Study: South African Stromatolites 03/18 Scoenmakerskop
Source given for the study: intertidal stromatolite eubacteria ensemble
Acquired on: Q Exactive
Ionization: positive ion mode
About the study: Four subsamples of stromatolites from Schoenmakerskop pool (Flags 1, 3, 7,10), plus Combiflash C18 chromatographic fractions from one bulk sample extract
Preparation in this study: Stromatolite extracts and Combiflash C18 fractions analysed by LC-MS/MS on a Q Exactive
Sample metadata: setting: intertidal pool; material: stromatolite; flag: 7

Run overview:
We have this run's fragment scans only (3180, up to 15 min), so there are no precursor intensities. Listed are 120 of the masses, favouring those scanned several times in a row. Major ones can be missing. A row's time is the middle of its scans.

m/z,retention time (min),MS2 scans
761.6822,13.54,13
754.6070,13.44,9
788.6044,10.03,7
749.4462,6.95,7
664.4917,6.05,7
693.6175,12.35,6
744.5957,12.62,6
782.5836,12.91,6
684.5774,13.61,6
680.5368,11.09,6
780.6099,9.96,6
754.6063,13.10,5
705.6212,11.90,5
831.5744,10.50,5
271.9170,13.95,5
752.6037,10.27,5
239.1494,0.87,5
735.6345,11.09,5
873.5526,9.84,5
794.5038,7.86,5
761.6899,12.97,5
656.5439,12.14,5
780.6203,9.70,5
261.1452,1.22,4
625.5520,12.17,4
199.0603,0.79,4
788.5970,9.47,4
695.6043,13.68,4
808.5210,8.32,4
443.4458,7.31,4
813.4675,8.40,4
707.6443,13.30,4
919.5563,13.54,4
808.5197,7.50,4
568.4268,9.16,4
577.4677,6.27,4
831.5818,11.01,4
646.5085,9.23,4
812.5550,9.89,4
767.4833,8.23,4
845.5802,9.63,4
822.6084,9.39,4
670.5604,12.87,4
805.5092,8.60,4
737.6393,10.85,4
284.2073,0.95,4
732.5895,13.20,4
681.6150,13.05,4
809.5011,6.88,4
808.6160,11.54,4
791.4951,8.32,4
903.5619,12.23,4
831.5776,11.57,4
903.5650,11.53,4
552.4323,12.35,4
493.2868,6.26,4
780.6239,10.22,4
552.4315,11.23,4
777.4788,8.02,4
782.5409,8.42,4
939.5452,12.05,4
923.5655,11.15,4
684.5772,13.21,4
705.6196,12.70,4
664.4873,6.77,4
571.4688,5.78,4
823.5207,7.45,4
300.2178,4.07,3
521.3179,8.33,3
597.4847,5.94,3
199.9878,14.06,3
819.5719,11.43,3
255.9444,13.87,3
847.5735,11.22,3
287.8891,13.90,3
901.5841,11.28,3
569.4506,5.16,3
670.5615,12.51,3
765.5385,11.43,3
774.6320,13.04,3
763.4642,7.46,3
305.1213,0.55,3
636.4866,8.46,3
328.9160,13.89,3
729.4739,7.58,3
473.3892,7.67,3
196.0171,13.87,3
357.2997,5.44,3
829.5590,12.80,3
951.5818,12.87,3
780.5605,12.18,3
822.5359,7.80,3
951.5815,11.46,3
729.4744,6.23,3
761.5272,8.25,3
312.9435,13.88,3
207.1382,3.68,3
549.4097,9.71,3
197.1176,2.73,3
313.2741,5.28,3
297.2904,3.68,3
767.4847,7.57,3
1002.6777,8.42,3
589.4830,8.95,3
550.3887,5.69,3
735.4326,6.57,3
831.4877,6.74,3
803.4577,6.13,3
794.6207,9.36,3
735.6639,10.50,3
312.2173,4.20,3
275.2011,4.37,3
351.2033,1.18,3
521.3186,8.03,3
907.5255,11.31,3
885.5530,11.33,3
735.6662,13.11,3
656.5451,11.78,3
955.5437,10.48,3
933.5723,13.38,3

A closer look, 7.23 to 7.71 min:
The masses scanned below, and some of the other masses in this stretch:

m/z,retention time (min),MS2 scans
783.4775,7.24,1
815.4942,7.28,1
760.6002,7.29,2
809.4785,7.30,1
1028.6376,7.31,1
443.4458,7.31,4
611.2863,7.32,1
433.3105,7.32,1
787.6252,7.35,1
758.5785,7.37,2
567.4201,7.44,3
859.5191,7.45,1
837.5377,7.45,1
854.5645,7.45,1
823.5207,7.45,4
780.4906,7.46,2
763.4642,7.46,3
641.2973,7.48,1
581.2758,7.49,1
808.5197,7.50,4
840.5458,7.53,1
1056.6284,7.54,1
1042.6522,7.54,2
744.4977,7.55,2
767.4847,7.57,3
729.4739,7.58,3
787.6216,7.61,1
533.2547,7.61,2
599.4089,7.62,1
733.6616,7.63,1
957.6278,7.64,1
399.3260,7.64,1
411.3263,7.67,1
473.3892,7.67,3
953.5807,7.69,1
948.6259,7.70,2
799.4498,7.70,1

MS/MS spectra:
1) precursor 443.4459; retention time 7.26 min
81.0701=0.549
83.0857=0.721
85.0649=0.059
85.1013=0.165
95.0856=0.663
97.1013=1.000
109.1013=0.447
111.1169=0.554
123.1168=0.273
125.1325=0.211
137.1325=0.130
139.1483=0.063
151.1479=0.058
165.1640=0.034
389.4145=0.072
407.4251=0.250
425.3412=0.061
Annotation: Likely formula C28H58O3 ([M+H]+, ion C28H59O3+). Class: Fatty Acyls.
Fragment ions: 81.0701 C6H9+ | 83.0857 C6H11+ | 85.0649 C5H9O+ | 85.1013 C6H13+ | 95.0856 C7H11+ | 97.1013 C7H13+ | 109.1013 C8H13+ | 111.1169 C8H15+ | 123.1168 C9H15+ | 125.1325 C9H17+ | 137.1325 C10H17+ | 139.1483 C10H19+ | 151.1479 C11H19+ | 389.4145 C28H53+ (loss of 3 H2O) | 407.4251 C28H55O+ (loss of 2 H2O)
Chance of each structure for C28H58O3 [M+H]+: octacosane-1,10,28-triol, OCCCCCCCCCCCCCCCCCCC(O)CCCCCCCCCO 0.17 | octacosane-1,3,27-triol, CC(O)CCCCCCCCCCCCCCCCCCCCCCCC(O)CCO 0.06 | not listed 0.77

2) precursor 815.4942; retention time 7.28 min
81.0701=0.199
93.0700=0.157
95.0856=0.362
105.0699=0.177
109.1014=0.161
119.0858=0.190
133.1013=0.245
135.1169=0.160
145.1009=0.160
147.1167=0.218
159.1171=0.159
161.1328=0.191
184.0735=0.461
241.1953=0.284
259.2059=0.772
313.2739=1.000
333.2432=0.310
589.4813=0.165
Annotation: Fragments with one fitting formula: 161.1328 C12H17+, 159.1171 C12H15+, 147.1167 C11H15+, 145.1009 C11H13+, 135.1169 C10H15+, 133.1013 C10H13+, 119.0858 C9H11+, 109.1014 C8H13+, 105.0699 C8H9+, 95.0856 C7H11+, 93.0700 C7H9+, 81.0701 C6H9+.

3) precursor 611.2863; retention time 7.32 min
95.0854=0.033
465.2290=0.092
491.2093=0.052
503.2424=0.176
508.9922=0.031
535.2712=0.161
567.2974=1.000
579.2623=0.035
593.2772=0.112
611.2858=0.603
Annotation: Likely formula C35H38N4O6 ([M+H]+, ion C35H39N4O6+). Class: Tetrapyrroles and derivatives.
Fragment ions: 465.2290 C29H29N4O2+ (loss of C6H10O4) | 491.2093 C30H27N4O3+ (loss of C5H12O3) | 535.2712 C33H35N4O3+ (loss of C2H4O3) | 567.2974 C34H39N4O4+ (loss of CO2) | 593.2772 C35H37N4O5+ (loss of H2O) | 611.2858 precursor
Chance of each structure for C35H38N4O6 [M+H]+: CCC1c2cc3[nH]c4c(c3C)C(=O)C(C(=O)O)c4c3nc(cc4[nH]c(cc(n2)C1C)c(C(C)=O)c4C)C(C)C3CCC(=O)OC 0.19 | CCC1c2cc3[nH]c4c(c3C)C(=O)C(C(=O)OC)c4c3nc(cc4[nH]c(cc(n2)C1C)c(C(C)=O)c4C)C(C)C3CCC(=O)O 0.04 | not listed 0.77

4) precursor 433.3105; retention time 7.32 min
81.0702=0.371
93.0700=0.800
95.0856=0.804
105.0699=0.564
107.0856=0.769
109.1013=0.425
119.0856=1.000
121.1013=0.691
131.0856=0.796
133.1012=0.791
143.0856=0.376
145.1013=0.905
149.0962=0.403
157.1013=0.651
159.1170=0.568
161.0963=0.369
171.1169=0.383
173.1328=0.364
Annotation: Composition C30H41O2+; not identified further.
Fragment ions: 81.0702 C6H9+ | 93.0700 C7H9+ | 95.0856 C7H11+ | 105.0699 C8H9+ | 107.0856 C8H11+ | 109.1013 C8H13+ | 119.0856 C9H11+ | 121.1013 C9H13+ | 131.0856 C10H11+ | 133.1012 C10H13+ | 143.0856 C11H11+ | 145.1013 C11H13+ | 149.0962 C10H13O+ | 157.1013 C12H13+ | 159.1170 C12H15+ | 161.0963 C11H13O+ | 171.1169 C13H15+ | 173.1328 C13H17+

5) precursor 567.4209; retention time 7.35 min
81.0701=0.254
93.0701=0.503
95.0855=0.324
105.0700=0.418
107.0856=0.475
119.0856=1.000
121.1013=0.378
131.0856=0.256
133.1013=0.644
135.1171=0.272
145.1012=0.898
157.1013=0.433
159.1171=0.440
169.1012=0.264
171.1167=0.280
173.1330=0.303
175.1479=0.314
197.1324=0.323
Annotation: Level 3: related to the [M+H]+ ion of Zeaxanthin, CC(C=CC=C(C)C=CC1=C(C)CC(O)CC1(C)C)=CC=CC=C(C)C=CC=C(C)C=CC1=C(C)CC(O)CC1(C)C, with -H2 (-2.0157 Da). That gives C40H54O2 ([M+H]+). Likely change: two fewer hydrogens (one more ring or double bond). Treat the relationship as a lead only.
Fragment ions: 93.0701 C7H9+ | 95.0855 C7H11+ | 105.0700 C8H9+ | 107.0856 C8H11+ | 119.0856 C9H11+ | 121.1013 C9H13+ | 131.0856 C10H11+ | 133.1013 C10H13+ | 135.1171 C10H15+ | 145.1012 C11H13+ | 157.1013 C12H13+ | 159.1171 C12H15+ | 169.1012 C13H13+ | 171.1167 C13H15+ | 173.1330 C13H17+ | 175.1479 C13H19+ | 197.1324 C15H17+

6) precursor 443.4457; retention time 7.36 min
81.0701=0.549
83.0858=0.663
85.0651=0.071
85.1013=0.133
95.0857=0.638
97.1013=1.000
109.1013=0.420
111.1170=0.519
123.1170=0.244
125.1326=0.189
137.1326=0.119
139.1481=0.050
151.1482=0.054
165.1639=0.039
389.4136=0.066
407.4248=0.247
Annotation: Likely formula C28H58O3 ([M+H]+, ion C28H59O3+). Class: Fatty Acyls.
Fragment ions: 81.0701 C6H9+ | 83.0858 C6H11+ | 85.0651 C5H9O+ | 85.1013 C6H13+ | 95.0857 C7H11+ | 97.1013 C7H13+ | 109.1013 C8H13+ | 111.1170 C8H15+ | 123.1170 C9H15+ | 125.1326 C9H17+ | 137.1326 C10H17+ | 139.1481 C10H19+ | 151.1482 C11H19+ | 389.4136 C28H53+ (loss of 3 H2O) | 407.4248 C28H55O+ (loss of 2 H2O)
Chance of each structure for C28H58O3 [M+H]+: octacosane-1,10,28-triol, OCCCCCCCCCCCCCCCCCCC(O)CCCCCCCCCO 0.17 | octacosane-1,3,27-triol, CC(O)CCCCCCCCCCCCCCCCCCCCCCCC(O)CCO 0.06 | not listed 0.77

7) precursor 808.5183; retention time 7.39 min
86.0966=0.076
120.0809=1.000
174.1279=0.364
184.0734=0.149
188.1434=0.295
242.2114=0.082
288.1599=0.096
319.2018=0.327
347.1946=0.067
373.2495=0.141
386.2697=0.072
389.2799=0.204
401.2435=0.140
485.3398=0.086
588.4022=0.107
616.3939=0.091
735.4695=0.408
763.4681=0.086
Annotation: Fragments with one fitting formula: 174.1279 C12H16N+, 120.0809 C8H10N+, 86.0966 C5H12N+. Often a marker: 120.0809 (phenylalanine immonium); isomers are possible.

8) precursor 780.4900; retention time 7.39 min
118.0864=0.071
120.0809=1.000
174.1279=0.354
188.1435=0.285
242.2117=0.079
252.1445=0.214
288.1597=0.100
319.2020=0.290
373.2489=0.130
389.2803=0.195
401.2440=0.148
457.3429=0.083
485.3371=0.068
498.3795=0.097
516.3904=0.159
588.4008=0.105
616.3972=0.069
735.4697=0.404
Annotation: Likely formula C43H62N4O8 ([M+NH4]+, ion C43H66N5O8+).
Fragment ions: 118.0864 C5H12NO2+ | 120.0809 C8H10N+ | 174.1279 C12H16N+ | 188.1435 C13H18N+ | 242.2117 C14H28NO2+ | 288.1597 C17H22NO3+ | 319.2020 C18H27N2O3+ | 373.2489 C22H33N2O3+ | 389.2803 C23H37N2O3+ | 401.2440 C23H33N2O4+ | 457.3429 C28H45N2O3+ | 485.3371 C29H45N2O4+ | 588.4008 C33H54N3O6+ (loss of C10H12N2O2) | 735.4697 C42H63N4O7+ (loss of CH3NO)

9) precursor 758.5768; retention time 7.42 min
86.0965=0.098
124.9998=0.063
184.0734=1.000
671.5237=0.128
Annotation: Fragments with one fitting formula: 86.0965 C5H12N+. Ranked ion formulas (unconfirmed): C40H81NNaO10+, score 0.22.

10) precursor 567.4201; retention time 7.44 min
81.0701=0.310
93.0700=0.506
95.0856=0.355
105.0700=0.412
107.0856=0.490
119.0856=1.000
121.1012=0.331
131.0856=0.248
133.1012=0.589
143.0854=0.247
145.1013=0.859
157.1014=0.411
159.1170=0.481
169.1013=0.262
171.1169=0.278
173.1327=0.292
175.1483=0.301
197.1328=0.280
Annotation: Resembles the [M+H]+ spectrum of Zeaxanthin (CC(C=CC=C(C)C=CC1=C(C)CC(O)CC1(C)C)=CC=CC=C(C)C=CC=C(C)C=CC1=C(C)CC(O)CC1(C)C, m/z 569.4353); the precursor differs by -H2. Likely C40H54O2, observed as [M+H]+. Probably two fewer hydrogens (one more ring or double bond); the site is not known. The link is tentative.
Fragment ions: 93.0700 C7H9+ | 95.0856 C7H11+ | 105.0700 C8H9+ | 107.0856 C8H11+ | 119.0856 C9H11+ | 121.1012 C9H13+ | 131.0856 C10H11+ | 133.1012 C10H13+ | 143.0854 C11H11+ | 145.1013 C11H13+ | 157.1014 C12H13+ | 159.1170 C12H15+ | 169.1013 C13H13+ | 171.1169 C13H15+ | 173.1327 C13H17+ | 175.1483 C13H19+ | 197.1328 C15H17+

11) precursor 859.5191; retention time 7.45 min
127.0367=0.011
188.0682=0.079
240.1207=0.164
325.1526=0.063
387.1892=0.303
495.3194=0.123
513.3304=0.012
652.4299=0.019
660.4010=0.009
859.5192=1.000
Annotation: Likely formula C47H72N4O9 ([M+Na]+, ion C47H72N4NaO9+). Class: Carboxylic acids and derivatives. This ion alone may not settle the call.
Fragment ions: 188.0682 C9H11NNaO2+ | 240.1207 C10H19NNaO4+ | 859.5192 precursor

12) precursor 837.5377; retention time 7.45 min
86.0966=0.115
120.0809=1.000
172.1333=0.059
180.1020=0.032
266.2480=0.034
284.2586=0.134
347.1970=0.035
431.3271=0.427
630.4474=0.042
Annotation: Elutes with scan 11, and the two masses fit one molecule, C47H72N4O9, as [M+Na]+ there and [M+H]+ here. That would make the ion C47H73N4O9+.
Fragment ions: 86.0966 C5H12N+ | 120.0809 C8H10N+ | 172.1333 C9H18NO2+ | 284.2586 C17H34NO2+ | 431.3271 C26H43N2O3+ | 630.4474 C36H60N3O6+

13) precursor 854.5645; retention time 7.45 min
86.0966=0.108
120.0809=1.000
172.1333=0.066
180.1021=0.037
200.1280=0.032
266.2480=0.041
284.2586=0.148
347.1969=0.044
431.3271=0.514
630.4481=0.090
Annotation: Comes out with scan 11, and the two masses fit one molecule, C47H72N4O9, as [M+Na]+ there and [M+NH4]+ here. That would make the ion C47H76N5O9+.
Fragment ions: 86.0966 C5H12N+ | 120.0809 C8H10N+ | 172.1333 C9H18NO2+ | 266.2480 C17H32NO+ | 284.2586 C17H34NO2+ | 347.1969 C19H27N2O4+ | 431.3271 C26H43N2O3+ | 630.4481 C36H60N3O6+

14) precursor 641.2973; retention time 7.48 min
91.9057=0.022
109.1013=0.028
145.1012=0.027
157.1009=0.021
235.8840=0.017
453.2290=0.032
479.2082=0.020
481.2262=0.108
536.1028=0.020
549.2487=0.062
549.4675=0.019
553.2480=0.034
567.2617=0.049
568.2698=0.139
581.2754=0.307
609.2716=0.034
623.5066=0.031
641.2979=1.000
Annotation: Losses from the precursor: CH4O to 609.2716, C2H4O2 to 581.2754. Fragments with one fitting formula: 157.1009 C12H13+, 145.1012 C11H13+, 109.1013 C8H13+.

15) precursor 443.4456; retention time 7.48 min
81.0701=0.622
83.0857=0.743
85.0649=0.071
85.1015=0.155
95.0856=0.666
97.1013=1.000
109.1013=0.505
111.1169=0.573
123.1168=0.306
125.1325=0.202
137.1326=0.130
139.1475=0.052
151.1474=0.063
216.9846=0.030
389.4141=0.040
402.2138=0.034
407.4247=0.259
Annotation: Likely formula C28H58O3 ([M+H]+, ion C28H59O3+). Class: Fatty Acyls.
Fragment ions: 81.0701 C6H9+ | 83.0857 C6H11+ | 85.0649 C5H9O+ | 85.1015 C6H13+ | 95.0856 C7H11+ | 97.1013 C7H13+ | 109.1013 C8H13+ | 111.1169 C8H15+ | 123.1168 C9H15+ | 125.1325 C9H17+ | 137.1326 C10H17+ | 139.1475 C10H19+ | 151.1474 C11H19+ | 389.4141 C28H53+ (loss of 3 H2O) | 407.4247 C28H55O+ (loss of 2 H2O)
Chance of each structure for C28H58O3 [M+H]+: octacosane-1,10,28-triol, OCCCCCCCCCCCCCCCCCCC(O)CCCCCCCCCO 0.17 | octacosane-1,3,27-triol, CC(O)CCCCCCCCCCCCCCCCCCCCCCCC(O)CCO 0.06 | not listed 0.77

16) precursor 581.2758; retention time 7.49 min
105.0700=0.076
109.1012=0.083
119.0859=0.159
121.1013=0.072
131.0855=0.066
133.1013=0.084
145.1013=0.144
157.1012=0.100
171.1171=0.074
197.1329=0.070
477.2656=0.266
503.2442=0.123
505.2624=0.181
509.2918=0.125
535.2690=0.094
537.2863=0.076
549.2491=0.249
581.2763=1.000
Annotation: Tentative composition C34H37N4O5+. This scan alone may not settle the call.
Fragment ions: 105.0700 C8H9+ | 109.1012 C8H13+ | 119.0859 C9H11+ | 121.1013 C9H13+ | 131.0855 C10H11+ | 133.1013 C10H13+ | 145.1013 C11H13+ | 157.1012 C12H13+ | 171.1171 C13H15+ | 197.1329 C15H17+ | 503.2442 C32H31N4O2+ (loss of C2H6O3) | 509.2918 C32H37N4O2+ (loss of C2O3) | 535.2690 C33H35N4O3+ (loss of CH2O2) | 537.2863 C33H37N4O3+ (loss of CO2) | 549.2491 C33H33N4O4+ (loss of CH4O) | 581.2763 precursor

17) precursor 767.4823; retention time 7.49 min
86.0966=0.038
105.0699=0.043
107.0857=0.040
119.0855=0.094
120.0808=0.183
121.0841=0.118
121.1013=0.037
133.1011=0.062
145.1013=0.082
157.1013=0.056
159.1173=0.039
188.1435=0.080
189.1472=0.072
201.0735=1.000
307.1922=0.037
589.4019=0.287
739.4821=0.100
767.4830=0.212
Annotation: Fragments with one fitting formula: 157.1013 C12H13+, 145.1013 C11H13+, 133.1011 C10H13+, 120.0808 C8H10N+, 119.0855 C9H11+. Often a marker: 120.0808 (phenylalanine immonium); isomers are possible.

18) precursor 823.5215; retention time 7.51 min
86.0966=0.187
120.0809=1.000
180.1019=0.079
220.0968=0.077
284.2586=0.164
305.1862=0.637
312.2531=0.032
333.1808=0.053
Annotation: Fragments with one fitting formula: 120.0809 C8H10N+, 86.0966 C5H12N+. Often a marker: 120.0809 (phenylalanine immonium), 86.0966 (leucine or isoleucine immonium); isomers are possible.

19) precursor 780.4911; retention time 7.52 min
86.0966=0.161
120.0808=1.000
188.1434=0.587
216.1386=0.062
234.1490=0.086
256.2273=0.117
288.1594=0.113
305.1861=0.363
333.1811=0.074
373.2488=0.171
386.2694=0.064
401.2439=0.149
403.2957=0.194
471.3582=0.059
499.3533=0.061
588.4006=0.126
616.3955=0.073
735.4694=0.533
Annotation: Likely formula C43H62N4O8 ([M+NH4]+, ion C43H66N5O8+). Class: Peptidomimetics.
Fragment ions: 86.0966 C5H12N+ | 120.0808 C8H10N+ | 188.1434 C13H18N+ | 216.1386 C14H18NO+ | 234.1490 C14H20NO2+ | 256.2273 C15H30NO2+ | 288.1594 C17H22NO3+ | 305.1861 C17H25N2O3+ | 333.1811 C18H25N2O4+ | 373.2488 C22H33N2O3+ | 386.2694 C24H36NO3+ | 401.2439 C23H33N2O4+ | 403.2957 C24H39N2O3+ | 471.3582 C29H47N2O3+ | 499.3533 C30H47N2O4+ | 588.4006 C33H54N3O6+ (loss of C10H12N2O2) | 616.3955 C34H54N3O7+ (loss of C9H12N2O) | 735.4694 C42H63N4O7+ (loss of CH3NO)

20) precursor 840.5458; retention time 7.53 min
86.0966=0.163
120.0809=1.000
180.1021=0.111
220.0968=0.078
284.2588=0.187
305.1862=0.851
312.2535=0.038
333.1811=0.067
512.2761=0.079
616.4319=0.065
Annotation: Fragments with one fitting formula: 120.0809 C8H10N+, 86.0966 C5H12N+. Often a marker: 120.0809 (phenylalanine immonium); isomers are possible.

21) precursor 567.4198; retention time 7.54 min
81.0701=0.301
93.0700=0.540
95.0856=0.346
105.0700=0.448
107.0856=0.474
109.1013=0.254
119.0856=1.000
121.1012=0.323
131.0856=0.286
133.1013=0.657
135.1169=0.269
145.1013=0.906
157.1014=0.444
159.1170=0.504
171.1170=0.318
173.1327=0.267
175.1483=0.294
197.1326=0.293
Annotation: Composition C40H55O2+; not identified further. Class: Prenol lipids.
Fragment ions: 81.0701 C6H9+ | 93.0700 C7H9+ | 95.0856 C7H11+ | 105.0700 C8H9+ | 107.0856 C8H11+ | 109.1013 C8H13+ | 119.0856 C9H11+ | 121.1012 C9H13+ | 131.0856 C10H11+ | 133.1013 C10H13+ | 135.1169 C10H15+ | 145.1013 C11H13+ | 157.1014 C12H13+ | 159.1170 C12H15+ | 171.1170 C13H15+ | 173.1327 C13H17+ | 175.1483 C13H19+ | 197.1326 C15H17+

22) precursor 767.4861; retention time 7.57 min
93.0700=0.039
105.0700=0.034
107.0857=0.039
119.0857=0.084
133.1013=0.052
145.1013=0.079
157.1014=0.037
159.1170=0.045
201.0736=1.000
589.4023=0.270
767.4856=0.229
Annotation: Likely formula C47H68O7 ([M+Na]+, ion C47H68NaO7+). Class: Prenol lipids.
Fragment ions: 119.0857 C9H11+ | 133.1013 C10H13+ | 145.1013 C11H13+ | 159.1170 C12H15+ | 201.0736 C7H14NaO5+ | 589.4023 C40H54NaO2+ (loss of C7H14O5) | 767.4856 precursor

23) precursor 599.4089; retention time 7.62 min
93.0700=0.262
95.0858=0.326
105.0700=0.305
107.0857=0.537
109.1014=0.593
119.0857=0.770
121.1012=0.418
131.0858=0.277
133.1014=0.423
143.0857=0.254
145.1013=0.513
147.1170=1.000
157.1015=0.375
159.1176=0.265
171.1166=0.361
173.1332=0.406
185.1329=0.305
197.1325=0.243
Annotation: Level 3: related to the [M+H]+ ion of Astaxanthin, CC(C=CC=C(C)C=CC1C(C)C(=O)C(=O)CC1(C)C)=CC=CC=C(C)C=CC=C(C)C=CC1C(C)C(=O)C(=O)CC1(C)C, with +H2 (+2.0157 Da). That gives C40H54O4 ([M+H]+). Probably two more hydrogens (a reduced form); the site is not known. The link is tentative.
Fragment ions: 93.0700 C7H9+ | 95.0858 C7H11+ | 105.0700 C8H9+ | 107.0857 C8H11+ | 109.1014 C8H13+ | 119.0857 C9H11+ | 121.1012 C9H13+ | 131.0858 C10H11+ | 133.1014 C10H13+ | 143.0857 C11H11+ | 145.1013 C11H13+ | 147.1170 C11H15+ | 157.1015 C12H13+ | 159.1176 C12H15+ | 171.1166 C13H15+ | 173.1332 C13H17+ | 185.1329 C14H17+ | 197.1325 C15H17+

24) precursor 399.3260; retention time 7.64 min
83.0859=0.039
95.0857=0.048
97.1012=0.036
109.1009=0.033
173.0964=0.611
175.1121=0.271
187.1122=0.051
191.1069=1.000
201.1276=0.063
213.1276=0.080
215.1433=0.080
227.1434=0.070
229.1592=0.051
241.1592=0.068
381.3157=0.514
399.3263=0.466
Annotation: Likely formula C27H42O2 ([M+H]+, ion C27H43O2+). Class: Steroids and steroid derivatives.
Fragment ions: 95.0857 C7H11+ | 173.0964 C12H13O+ | 175.1121 C12H15O+ | 187.1122 C13H15O+ | 191.1069 C12H15O2+ | 201.1276 C14H17O+ (loss of C13H26O) | 213.1276 C15H17O+ (loss of C12H26O) | 215.1433 C15H19O+ (loss of C12H24O) | 227.1434 C16H19O+ (loss of C11H24O) | 229.1592 C16H21O+ (loss of C11H22O) | 241.1592 C17H21O+ (loss of C10H22O) | 381.3157 C27H41O+ (loss of H2O) | 399.3263 precursor
Chance of each structure for C27H42O2 [M+H]+: CC(C)CCCC(C)C1CCC2C3=C(CCC21C)C1(C)CCC(O)CC1=CC3=O 0.44 | CC1=C(C=CC2=CCCC3(C)C2CCC3C(C)CCCC(C)C)CC(O)CC1=O 0.06 | not listed 0.50

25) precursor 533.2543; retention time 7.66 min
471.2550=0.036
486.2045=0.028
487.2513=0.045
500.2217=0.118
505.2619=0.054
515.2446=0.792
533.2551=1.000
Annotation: Likely formula C33H32N4O3 ([M+H]+, ion C33H33N4O3+). Class: Tetrapyrroles and derivatives.
Fragment ions: 471.2550 C32H31N4+ (loss of CH2O3) | 487.2513 C32H31N4O+ (loss of CH2O2) | 500.2217 C32H28N4O2+• | 505.2619 C32H33N4O2+ (loss of CO) | 515.2446 C33H31N4O2+ (loss of H2O) | 533.2551 precursor

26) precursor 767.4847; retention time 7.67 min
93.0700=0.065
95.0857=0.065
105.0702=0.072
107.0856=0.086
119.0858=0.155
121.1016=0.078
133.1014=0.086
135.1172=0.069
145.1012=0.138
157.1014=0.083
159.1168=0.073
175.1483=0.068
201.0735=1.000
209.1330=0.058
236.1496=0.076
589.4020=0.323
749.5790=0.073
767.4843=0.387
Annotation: Likely formula C47H68O7 ([M+Na]+, ion C47H68NaO7+). Class: Prenol lipids.
Fragment ions: 93.0700 C7H9+ | 95.0857 C7H11+ | 105.0702 C8H9+ | 107.0856 C8H11+ | 119.0858 C9H11+ | 121.1016 C9H13+ | 133.1014 C10H13+ | 135.1172 C10H15+ | 145.1012 C11H13+ | 157.1014 C12H13+ | 159.1168 C12H15+ | 175.1483 C13H19+ | 201.0735 C7H14NaO5+ | 209.1330 C16H17+ | 589.4020 C40H54NaO2+ (loss of C7H14O5) | 767.4843 precursor

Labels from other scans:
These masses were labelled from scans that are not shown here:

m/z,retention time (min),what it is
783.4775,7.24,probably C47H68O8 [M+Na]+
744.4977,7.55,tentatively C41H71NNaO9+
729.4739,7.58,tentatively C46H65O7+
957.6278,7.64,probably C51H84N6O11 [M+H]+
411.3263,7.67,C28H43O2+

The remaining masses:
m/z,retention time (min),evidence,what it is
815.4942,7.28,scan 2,not assigned
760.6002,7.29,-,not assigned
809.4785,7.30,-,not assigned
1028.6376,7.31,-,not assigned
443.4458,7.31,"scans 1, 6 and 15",probably C28H58O3 [M+H]+
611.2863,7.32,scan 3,probably C35H38N4O6 [M+H]+
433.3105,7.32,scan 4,C30H41O2+
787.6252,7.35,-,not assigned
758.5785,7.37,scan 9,not assigned
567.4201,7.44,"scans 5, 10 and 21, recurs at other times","probably C40H54O2 [M+H]+ (perhaps background, or a peak's tail)"
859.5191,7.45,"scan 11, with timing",probably [M+Na]+ of the molecule that gives 837.5377 (C47H72N4O9)
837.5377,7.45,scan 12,probably C47H72N4O9 [M+H]+
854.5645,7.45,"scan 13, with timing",probably [M+NH4]+ of the molecule that gives 837.5377 (C47H72N4O9)
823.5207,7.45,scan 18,not assigned
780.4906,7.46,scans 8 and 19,probably C43H62N4O8 [M+NH4]+
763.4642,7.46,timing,probably [M+H]+ of the molecule that gives 780.4906 (C43H62N4O8)
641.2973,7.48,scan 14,not assigned
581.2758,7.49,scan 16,tentatively C34H37N4O5+
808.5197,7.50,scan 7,not assigned
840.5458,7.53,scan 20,not assigned
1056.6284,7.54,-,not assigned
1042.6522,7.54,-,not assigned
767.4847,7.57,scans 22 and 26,probably C47H68O7 [M+Na]+
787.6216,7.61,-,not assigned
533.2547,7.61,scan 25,probably C33H32N4O3 [M+H]+
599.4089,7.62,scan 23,probably C40H54O4 [M+H]+
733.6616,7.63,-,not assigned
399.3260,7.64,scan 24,probably C27H42O2 [M+H]+
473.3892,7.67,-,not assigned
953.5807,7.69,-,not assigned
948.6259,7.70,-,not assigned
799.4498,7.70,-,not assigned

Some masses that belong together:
- At 7.45 min, 3 masses probably come from one molecule, C47H72N4O9: 837.5377 [M+H]+, 859.5191 [M+Na]+ and 854.5645 [M+NH4]+.
- At 7.46 min, 2 masses probably come from one molecule, C43H62N4O8: 780.4906 [M+NH4]+ and 763.4642 [M+H]+.